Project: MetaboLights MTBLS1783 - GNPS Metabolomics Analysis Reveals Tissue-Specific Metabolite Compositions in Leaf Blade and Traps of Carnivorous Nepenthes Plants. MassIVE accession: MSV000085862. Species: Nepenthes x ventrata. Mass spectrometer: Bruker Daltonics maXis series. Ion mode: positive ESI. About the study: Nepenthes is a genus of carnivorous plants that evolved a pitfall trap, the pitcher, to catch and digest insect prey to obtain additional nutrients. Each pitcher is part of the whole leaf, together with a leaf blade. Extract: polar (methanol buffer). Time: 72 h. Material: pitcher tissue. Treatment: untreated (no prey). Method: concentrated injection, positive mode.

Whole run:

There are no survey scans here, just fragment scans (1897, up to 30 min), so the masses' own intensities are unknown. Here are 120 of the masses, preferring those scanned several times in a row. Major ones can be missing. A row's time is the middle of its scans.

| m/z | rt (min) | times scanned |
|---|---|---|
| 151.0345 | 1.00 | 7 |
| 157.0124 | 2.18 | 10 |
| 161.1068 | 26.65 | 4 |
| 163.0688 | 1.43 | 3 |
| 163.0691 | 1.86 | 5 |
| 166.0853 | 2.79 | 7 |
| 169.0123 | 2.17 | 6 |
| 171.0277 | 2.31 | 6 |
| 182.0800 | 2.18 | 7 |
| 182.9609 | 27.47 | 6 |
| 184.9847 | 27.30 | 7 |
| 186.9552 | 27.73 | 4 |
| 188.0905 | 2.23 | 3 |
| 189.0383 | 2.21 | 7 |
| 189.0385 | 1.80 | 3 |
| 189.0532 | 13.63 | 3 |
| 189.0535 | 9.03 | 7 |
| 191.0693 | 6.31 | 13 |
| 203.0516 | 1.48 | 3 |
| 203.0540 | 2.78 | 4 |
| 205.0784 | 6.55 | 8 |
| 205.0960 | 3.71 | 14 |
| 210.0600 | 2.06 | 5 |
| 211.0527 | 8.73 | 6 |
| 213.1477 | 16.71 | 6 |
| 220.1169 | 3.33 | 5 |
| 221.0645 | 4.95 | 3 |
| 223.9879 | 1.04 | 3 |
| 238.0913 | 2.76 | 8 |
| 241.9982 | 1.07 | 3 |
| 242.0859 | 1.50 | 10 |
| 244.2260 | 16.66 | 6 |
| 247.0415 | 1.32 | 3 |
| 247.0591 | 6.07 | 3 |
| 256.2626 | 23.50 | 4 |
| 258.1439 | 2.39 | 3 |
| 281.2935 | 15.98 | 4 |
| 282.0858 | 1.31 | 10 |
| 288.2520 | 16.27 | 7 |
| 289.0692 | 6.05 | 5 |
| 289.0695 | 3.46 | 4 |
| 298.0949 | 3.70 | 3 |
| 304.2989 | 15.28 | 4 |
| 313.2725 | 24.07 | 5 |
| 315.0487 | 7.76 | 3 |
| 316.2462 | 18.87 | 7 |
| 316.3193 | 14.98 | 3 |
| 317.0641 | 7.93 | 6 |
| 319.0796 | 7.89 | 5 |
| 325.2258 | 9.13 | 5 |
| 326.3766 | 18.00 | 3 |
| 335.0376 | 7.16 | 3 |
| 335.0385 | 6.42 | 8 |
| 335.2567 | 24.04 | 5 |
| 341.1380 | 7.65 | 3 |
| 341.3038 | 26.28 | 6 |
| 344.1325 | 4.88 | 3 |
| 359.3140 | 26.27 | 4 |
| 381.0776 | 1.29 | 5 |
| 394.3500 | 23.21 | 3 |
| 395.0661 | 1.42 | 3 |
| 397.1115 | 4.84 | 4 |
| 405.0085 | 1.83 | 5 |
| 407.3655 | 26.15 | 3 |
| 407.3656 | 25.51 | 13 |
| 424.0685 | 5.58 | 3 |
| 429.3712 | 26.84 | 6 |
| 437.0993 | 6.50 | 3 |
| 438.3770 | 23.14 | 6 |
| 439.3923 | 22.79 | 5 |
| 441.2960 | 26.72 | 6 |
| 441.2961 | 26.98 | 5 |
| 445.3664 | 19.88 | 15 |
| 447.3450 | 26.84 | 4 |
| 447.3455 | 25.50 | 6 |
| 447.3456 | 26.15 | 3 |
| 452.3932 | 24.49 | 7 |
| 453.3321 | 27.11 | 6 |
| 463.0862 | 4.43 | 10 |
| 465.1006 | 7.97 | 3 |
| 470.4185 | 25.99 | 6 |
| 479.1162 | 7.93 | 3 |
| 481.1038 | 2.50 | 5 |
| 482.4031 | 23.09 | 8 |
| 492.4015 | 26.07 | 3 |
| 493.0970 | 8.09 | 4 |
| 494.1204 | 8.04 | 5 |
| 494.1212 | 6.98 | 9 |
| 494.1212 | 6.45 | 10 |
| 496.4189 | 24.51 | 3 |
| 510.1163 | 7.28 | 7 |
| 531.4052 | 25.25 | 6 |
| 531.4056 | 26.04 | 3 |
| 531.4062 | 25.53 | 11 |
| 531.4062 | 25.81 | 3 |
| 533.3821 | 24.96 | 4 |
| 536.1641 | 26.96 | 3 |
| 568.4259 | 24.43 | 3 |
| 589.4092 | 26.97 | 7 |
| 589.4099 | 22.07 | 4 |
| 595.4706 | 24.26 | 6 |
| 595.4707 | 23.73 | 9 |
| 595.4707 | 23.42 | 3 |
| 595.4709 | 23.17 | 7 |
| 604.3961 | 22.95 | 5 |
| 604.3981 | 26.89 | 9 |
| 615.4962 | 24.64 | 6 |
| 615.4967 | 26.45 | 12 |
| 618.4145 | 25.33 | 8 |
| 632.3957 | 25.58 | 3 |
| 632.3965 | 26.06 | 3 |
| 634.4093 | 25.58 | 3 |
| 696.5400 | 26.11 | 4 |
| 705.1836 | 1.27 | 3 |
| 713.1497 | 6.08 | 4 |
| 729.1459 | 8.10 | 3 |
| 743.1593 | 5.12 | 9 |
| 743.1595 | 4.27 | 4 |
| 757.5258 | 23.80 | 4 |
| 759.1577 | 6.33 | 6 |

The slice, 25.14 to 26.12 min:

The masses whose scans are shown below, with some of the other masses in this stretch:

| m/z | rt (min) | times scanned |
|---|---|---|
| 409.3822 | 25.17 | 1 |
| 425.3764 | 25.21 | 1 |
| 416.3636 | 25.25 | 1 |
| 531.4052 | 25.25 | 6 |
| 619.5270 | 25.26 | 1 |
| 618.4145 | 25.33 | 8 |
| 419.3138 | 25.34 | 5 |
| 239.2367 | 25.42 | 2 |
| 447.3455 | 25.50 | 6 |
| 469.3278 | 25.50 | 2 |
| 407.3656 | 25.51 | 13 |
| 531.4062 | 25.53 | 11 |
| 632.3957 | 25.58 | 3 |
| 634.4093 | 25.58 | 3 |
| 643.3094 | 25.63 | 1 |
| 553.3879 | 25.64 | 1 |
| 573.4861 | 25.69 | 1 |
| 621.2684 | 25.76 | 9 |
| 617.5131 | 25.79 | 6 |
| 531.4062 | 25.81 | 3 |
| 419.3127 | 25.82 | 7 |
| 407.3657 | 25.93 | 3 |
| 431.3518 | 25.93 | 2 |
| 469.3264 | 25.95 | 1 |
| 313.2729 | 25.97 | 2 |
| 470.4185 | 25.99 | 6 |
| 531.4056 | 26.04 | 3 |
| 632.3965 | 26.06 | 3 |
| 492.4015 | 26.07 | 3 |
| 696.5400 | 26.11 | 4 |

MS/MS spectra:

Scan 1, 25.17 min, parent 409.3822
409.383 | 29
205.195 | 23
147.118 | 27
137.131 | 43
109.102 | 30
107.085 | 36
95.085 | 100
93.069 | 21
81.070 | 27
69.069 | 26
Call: Tentative composition C30H49+.
Annotated peaks:
- m/z 69.069 C5H9+
- m/z 81.070 C6H9+
- m/z 93.069 C7H9+
- m/z 95.085 C7H11+
- m/z 107.085 C8H11+
- m/z 109.102 C8H13+
- m/z 147.118 C11H15+
- m/z 205.195 C15H25+
- m/z 409.383 C30H49+ (precursor)

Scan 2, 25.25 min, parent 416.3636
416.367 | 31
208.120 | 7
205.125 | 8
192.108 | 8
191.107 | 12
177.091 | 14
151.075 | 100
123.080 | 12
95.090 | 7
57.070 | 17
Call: Low-mass fragments fit 57.070 C4H9+.

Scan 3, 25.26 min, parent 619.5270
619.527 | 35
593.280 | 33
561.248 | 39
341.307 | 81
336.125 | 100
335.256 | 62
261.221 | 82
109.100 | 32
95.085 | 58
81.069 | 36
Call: Tentative composition C39H71O5+.

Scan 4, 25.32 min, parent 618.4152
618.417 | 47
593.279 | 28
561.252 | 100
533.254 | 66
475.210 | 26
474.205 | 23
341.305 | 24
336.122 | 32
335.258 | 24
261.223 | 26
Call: No annotation.

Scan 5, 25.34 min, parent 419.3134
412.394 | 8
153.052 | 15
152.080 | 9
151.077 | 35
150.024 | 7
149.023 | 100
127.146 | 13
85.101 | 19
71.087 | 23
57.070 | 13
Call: C26H43O4+; most likely C26H42O4 as [M+H]+. No structure assigned. This scan alone may not settle the call.
Annotated peaks:
- m/z 57.070 C4H9+
- m/z 85.101 C6H13+
- m/z 149.023 C8H5O3+
Structure candidates for C26H42O4 [M+H]+, most likely first:
- Diisononyl phthalate, CC(C)CCCCCCOC(=O)c1ccccc1C(=O)OCCCCCCC(C)C 0.17
- Octyl decyl phthalate, CCCCCCCCCCOC(=O)c1ccccc1C(=O)OCCCCCCCC 0.05
- something else 0.78

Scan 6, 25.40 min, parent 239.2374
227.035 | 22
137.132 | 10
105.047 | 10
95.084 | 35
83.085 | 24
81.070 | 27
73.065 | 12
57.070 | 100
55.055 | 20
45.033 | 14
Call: C16H31O+; most likely C16H32O2 as [M+H-H2O]+. No structure assigned. This scan alone may not settle the call.
Annotated peaks:
- m/z 45.033 C2H5O+
- m/z 55.055 C4H7+
- m/z 57.070 C4H9+
- m/z 73.065 C4H9O+
- m/z 81.070 C6H9+
- m/z 83.085 C6H11+
- m/z 95.084 C7H11+
- m/z 137.132 C10H17+

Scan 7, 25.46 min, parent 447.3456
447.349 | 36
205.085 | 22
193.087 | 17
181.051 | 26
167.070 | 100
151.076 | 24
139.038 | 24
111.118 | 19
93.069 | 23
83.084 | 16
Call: Tentative composition C28H47O4+.
Annotated peaks:
- m/z 93.069 C7H9+
- m/z 111.118 C8H15+
- m/z 139.038 C7H7O3+
- m/z 167.070 C9H11O3+
- m/z 205.085 C12H13O3+
- m/z 447.349 C28H47O4+ (precursor)

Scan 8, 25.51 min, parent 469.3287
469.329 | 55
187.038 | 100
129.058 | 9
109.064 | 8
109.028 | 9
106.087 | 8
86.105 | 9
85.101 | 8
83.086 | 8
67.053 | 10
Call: Tentative composition C28H46NaO4+. Another ion of the same compound would help confirm this.

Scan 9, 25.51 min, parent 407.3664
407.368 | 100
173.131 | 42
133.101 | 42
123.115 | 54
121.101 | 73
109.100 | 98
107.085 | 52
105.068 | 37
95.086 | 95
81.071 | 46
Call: The ion is C30H47+. This scan alone may not settle the call.
Annotated peaks:
- m/z 81.071 C6H9+
- m/z 95.086 C7H11+
- m/z 107.085 C8H11+
- m/z 109.100 C8H13+
- m/z 121.101 C9H13+
- m/z 133.101 C10H13+
- m/z 173.131 C13H17+
- m/z 407.368 C30H47+ (precursor)

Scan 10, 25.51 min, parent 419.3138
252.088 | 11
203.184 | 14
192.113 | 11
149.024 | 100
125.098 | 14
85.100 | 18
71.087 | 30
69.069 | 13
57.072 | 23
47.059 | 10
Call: The ion is C26H43O4+. This scan alone may not settle the call.

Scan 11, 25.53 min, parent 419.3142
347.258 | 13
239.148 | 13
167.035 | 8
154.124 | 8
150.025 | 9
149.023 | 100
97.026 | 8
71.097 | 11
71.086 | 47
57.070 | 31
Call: C26H43O4+; most likely C26H42O4 as [M+H]+. No structure assigned. Likely class: Benzene and substituted derivatives.
Annotated peaks:
- m/z 57.070 C4H9+
- m/z 71.086 C5H11+
- m/z 149.023 C8H5O3+
- m/z 167.035 C8H7O4+
- m/z 347.258 C22H35O3+ (loss of C4H8O)

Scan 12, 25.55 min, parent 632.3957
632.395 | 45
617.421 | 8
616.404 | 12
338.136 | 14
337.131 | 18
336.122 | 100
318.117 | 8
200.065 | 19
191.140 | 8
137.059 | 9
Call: No confident match or formula.

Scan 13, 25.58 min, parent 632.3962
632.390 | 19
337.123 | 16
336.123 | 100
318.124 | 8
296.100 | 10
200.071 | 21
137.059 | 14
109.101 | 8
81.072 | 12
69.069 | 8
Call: Low-mass fragments fit 109.101 C8H13+, 69.069 C5H9+.

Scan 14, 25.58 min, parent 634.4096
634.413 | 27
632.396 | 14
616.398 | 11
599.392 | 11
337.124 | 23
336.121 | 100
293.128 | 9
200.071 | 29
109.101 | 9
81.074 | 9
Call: Low-mass fragments fit 109.101 C8H13+.

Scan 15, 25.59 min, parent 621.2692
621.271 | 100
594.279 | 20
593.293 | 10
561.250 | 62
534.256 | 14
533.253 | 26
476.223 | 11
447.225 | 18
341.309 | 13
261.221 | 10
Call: Precursor loses C2H4O2 to 561.250.

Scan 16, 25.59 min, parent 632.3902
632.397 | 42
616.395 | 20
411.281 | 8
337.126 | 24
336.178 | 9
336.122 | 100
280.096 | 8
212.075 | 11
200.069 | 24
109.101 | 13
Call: Low-mass fragments fit 109.101 C8H13+.

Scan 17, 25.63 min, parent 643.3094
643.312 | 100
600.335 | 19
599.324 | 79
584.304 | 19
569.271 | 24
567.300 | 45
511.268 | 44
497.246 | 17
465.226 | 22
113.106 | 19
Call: Precursor loses CO2 to 599.324, C5H8O4 to 511.268. Low-mass fragments fit 113.106 C6H13N2+.

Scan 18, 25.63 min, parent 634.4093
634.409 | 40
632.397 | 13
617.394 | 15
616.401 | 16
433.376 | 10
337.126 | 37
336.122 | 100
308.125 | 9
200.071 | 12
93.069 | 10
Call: Precursor loses H2O to 616.401.

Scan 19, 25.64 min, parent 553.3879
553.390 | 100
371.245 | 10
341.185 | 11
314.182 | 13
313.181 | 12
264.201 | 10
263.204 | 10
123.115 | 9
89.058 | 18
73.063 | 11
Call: The ion is C30H58NaO5S+. Another ion of the same compound would help confirm this.

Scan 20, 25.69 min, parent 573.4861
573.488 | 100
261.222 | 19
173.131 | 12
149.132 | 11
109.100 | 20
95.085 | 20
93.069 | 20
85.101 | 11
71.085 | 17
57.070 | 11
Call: Tentative composition C37H65O4+. This scan alone may not settle the call.

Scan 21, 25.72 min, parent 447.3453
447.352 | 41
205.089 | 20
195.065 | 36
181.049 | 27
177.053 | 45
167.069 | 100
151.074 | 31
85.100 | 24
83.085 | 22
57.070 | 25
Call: Tentative composition C28H47O4+.

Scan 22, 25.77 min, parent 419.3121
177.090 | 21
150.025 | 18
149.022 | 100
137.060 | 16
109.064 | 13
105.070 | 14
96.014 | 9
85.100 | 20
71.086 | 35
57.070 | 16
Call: C26H43O4+; most likely C26H42O4 as [M+H]+. No structure assigned. Likely class: Benzene and substituted derivatives.
Annotated peaks:
- m/z 57.070 C4H9+
- m/z 71.086 C5H11+
- m/z 85.100 C6H13+
- m/z 105.070 C8H9+
- m/z 109.064 C7H9O+
- m/z 137.060 C8H9O2+
- m/z 149.022 C8H5O3+
- m/z 177.090 C11H13O2+
Structure candidates for C26H42O4 [M+H]+, most likely first:
- Maxacalcitol, C=C1C(=CC=C2CCCC3(C)C2CCC3C(C)OCCC(C)(C)O)CC(O)CC1O 0.22
- Diisononyl phthalate, CC(C)CCCCCCOC(=O)c1ccccc1C(=O)OCCCCCCC(C)C 0.03
- something else 0.75

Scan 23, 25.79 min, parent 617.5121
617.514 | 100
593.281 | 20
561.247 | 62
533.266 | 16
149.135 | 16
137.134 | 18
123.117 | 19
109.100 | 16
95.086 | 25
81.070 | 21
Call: Tentative composition C39H69O5+.

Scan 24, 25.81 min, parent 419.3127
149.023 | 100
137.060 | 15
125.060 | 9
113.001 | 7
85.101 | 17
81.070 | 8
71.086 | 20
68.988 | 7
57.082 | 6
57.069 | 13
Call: C26H43O4+; most likely C26H42O4 as [M+H]+. No structure assigned. Likely class: Benzene and substituted derivatives.
Annotated peaks:
- m/z 57.069 C4H9+
- m/z 71.086 C5H11+
- m/z 81.070 C6H9+
- m/z 85.101 C6H13+
- m/z 125.060 C7H9O2+
- m/z 137.060 C8H9O2+
- m/z 149.023 C8H5O3+
Structure candidates for C26H42O4 [M+H]+, most likely first:
- Diisononyl phthalate, CC(C)CCCCCCOC(=O)c1ccccc1C(=O)OCCCCCCC(C)C 0.10
- Octyl decyl phthalate, CCCCCCCCCCOC(=O)c1ccccc1C(=O)OCCCCCCCC 0.07
- Dinonyl phthalate, CCCCCCCCCOC(=O)c1ccccc1C(=O)OCCCCCCCCC 0.03
- something else 0.80

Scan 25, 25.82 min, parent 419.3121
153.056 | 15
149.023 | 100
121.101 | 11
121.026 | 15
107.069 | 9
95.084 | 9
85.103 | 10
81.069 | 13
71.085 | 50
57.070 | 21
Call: C26H43O4+; most likely C26H42O4 as [M+H]+. No structure assigned.
Annotated peaks:
- m/z 57.070 C4H9+
- m/z 71.085 C5H11+
- m/z 81.069 C6H9+
- m/z 121.101 C9H13+
- m/z 149.023 C8H5O3+
Structure candidates for C26H42O4 [M+H]+, most likely first:
- Diisononyl phthalate, CC(C)CCCCCCOC(=O)c1ccccc1C(=O)OCCCCCCC(C)C 0.27
- Dinonyl phthalate, CCCCCCCCCOC(=O)c1ccccc1C(=O)OCCCCCCCCC 0.06
- dinonyl octa-3,5-diynedioate, CCCCCCCCCOC(=O)CC#CC#CCC(=O)OCCCCCCCCC 0.03
- something else 0.64

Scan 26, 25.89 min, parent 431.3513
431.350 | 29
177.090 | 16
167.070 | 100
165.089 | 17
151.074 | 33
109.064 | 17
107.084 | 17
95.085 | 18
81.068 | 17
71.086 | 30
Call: Tentative composition C28H47O3+.
Annotated peaks:
- m/z 71.086 C5H11+
- m/z 95.085 C7H11+
- m/z 109.064 C7H9O+
- m/z 167.070 C9H11O3+
- m/z 177.090 C11H13O2+
- m/z 431.350 C28H47O3+ (precursor)

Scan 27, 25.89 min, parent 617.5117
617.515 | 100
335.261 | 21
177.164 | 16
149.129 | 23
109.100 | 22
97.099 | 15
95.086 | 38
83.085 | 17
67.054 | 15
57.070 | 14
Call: Tentative composition C39H69O5+.

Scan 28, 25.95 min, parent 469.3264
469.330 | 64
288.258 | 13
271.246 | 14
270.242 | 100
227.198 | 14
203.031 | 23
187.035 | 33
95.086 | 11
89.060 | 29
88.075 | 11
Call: The ion is C28H46NaO4+. Another ion of the same compound would help confirm this.

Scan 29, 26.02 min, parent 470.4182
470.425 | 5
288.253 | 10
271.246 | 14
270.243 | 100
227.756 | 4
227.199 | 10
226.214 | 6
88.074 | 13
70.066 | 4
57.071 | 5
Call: The ion is C28H56NO4+. This scan alone may not settle the call.
Annotated peaks:
- m/z 227.199 C14H27O2+
- m/z 270.243 C16H32NO2+
- m/z 288.253 C16H34NO3+
- m/z 470.425 C28H56NO4+ (precursor)
Structure candidates for C28H55NO4 [M+H]+, most likely first:
- 2-[dodecanoyl(2-hydroxyethyl)amino]ethyl dodecanoate, CCCCCCCCCCCC(=O)OCCN(CCO)C(=O)CCCCCCCCCCC 0.15
- something else 0.85

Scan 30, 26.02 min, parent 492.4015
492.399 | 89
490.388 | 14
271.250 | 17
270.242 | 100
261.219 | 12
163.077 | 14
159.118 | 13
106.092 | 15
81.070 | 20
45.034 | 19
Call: Tentatively 2-[dodecanoyl(2-hydroxyethyl)amino]ethyl dodecanoate, CCCCCCCCCCCC(=O)OCCN(CCO)C(=O)CCCCCCCCCCC or a related isomer (C28H55NO4, [M+Na]+). Another ion of the same compound would help confirm this.
Annotated peaks:
- m/z 45.034 C2H5O+
- m/z 81.070 C6H9+
- m/z 261.219 C16H30NaO+
- m/z 270.242 C16H32NO2+
- m/z 492.399 C28H55NNaO4+ (precursor)

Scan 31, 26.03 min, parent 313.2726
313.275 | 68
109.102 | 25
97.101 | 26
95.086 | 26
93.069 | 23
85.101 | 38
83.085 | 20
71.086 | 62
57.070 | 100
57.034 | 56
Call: Probably MG 16:0, C19H38O4, as [M+H-H2O]+.
Annotated peaks:
- m/z 57.034 C3H5O+
- m/z 57.070 C4H9+
- m/z 71.086 C5H11+
- m/z 83.085 C6H11+
- m/z 85.101 C6H13+
- m/z 93.069 C7H9+
- m/z 95.086 C7H11+
- m/z 97.101 C7H13+
- m/z 109.102 C8H13+

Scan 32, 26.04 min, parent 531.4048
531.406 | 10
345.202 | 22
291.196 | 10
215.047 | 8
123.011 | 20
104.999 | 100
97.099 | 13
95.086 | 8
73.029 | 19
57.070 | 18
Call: The ion is C30H59O5S+. This scan alone may not settle the call.

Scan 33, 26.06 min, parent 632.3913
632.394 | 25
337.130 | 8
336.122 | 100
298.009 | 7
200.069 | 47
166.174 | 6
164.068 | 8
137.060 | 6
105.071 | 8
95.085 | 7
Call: Low-mass fragments fit 105.071 C8H9+, 95.085 C7H11+.

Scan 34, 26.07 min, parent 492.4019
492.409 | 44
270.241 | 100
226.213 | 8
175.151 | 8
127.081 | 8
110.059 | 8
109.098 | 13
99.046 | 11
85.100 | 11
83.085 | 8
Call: C28H55NNaO4+; most likely C28H55NO4 as [M+Na]+. No structure assigned. Another ion of the same compound would help confirm this.
Annotated peaks:
- m/z 83.085 C6H11+
- m/z 110.059 C6H8NO+
- m/z 270.241 C16H32NO2+

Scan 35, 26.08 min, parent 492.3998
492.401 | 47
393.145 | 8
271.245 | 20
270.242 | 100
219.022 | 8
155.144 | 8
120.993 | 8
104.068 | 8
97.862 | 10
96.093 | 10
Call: Tentatively 2-[dodecanoyl(2-hydroxyethyl)amino]ethyl dodecanoate, CCCCCCCCCCCC(=O)OCCN(CCO)C(=O)CCCCCCCCCCC or a related isomer (C28H55NO4, [M+Na]+). Another ion of the same compound would help confirm this.
Annotated peaks:
- m/z 155.144 C10H19O+
- m/z 270.242 C16H32NO2+
- m/z 492.401 C28H55NNaO4+ (precursor)

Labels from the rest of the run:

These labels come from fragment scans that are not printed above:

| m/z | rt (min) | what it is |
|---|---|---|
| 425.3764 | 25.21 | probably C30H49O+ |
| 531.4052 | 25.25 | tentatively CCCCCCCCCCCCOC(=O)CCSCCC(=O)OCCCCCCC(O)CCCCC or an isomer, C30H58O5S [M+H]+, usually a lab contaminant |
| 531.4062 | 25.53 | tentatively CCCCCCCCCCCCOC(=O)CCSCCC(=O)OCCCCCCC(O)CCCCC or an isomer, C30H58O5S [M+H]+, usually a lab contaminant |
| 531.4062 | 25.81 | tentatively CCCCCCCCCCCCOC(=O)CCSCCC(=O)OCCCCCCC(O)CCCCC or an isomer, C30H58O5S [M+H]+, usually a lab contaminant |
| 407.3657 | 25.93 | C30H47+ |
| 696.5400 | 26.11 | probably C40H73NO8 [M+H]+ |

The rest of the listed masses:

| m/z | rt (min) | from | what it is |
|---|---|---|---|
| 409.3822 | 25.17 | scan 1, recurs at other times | tentatively C30H49+ (perhaps background, or a peak's tail) |
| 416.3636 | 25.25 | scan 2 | unlabelled |
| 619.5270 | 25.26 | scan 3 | tentatively C39H71O5+ |
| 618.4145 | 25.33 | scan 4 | unlabelled |
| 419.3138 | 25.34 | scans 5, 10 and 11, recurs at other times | probably C26H42O4 [M+H]+ (perhaps background, or a peak's tail) |
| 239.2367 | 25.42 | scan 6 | probably C16H32O2 [M+H-H2O]+ |
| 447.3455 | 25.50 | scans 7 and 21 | tentatively C28H47O4+ |
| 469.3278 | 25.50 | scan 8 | tentatively C28H46NaO4+ |
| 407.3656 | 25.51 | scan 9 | probably C30H47+ |
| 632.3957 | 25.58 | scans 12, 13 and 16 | unlabelled |
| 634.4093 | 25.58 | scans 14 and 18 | unlabelled |
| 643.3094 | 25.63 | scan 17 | unlabelled |
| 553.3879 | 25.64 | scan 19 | probably C30H58NaO5S+ |
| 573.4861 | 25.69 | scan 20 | tentatively C37H65O4+ |
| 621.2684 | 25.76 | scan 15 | unlabelled |
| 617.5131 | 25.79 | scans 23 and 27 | tentatively C39H69O5+ |
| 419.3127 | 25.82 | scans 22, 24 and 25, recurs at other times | probably C26H42O4 [M+H]+ (perhaps background, or a peak's tail) |
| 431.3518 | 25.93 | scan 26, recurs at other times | tentatively C28H47O3+ (perhaps background, or a peak's tail) |
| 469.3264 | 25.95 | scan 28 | probably C28H46NaO4+ |
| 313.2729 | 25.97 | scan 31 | likely MG 16:0, C19H38O4 [M+H-H2O]+ |
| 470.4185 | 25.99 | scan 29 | probably C28H56NO4+ |
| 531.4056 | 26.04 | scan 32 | probably C30H59O5S+ |
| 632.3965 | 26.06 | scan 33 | unlabelled |
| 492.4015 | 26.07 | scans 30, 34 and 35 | tentatively 2-[dodecanoyl(2-hydroxyethyl)amino]ethyl dodecanoate or an isomer, C28H55NO4 [M+Na]+, usually a lab contaminant |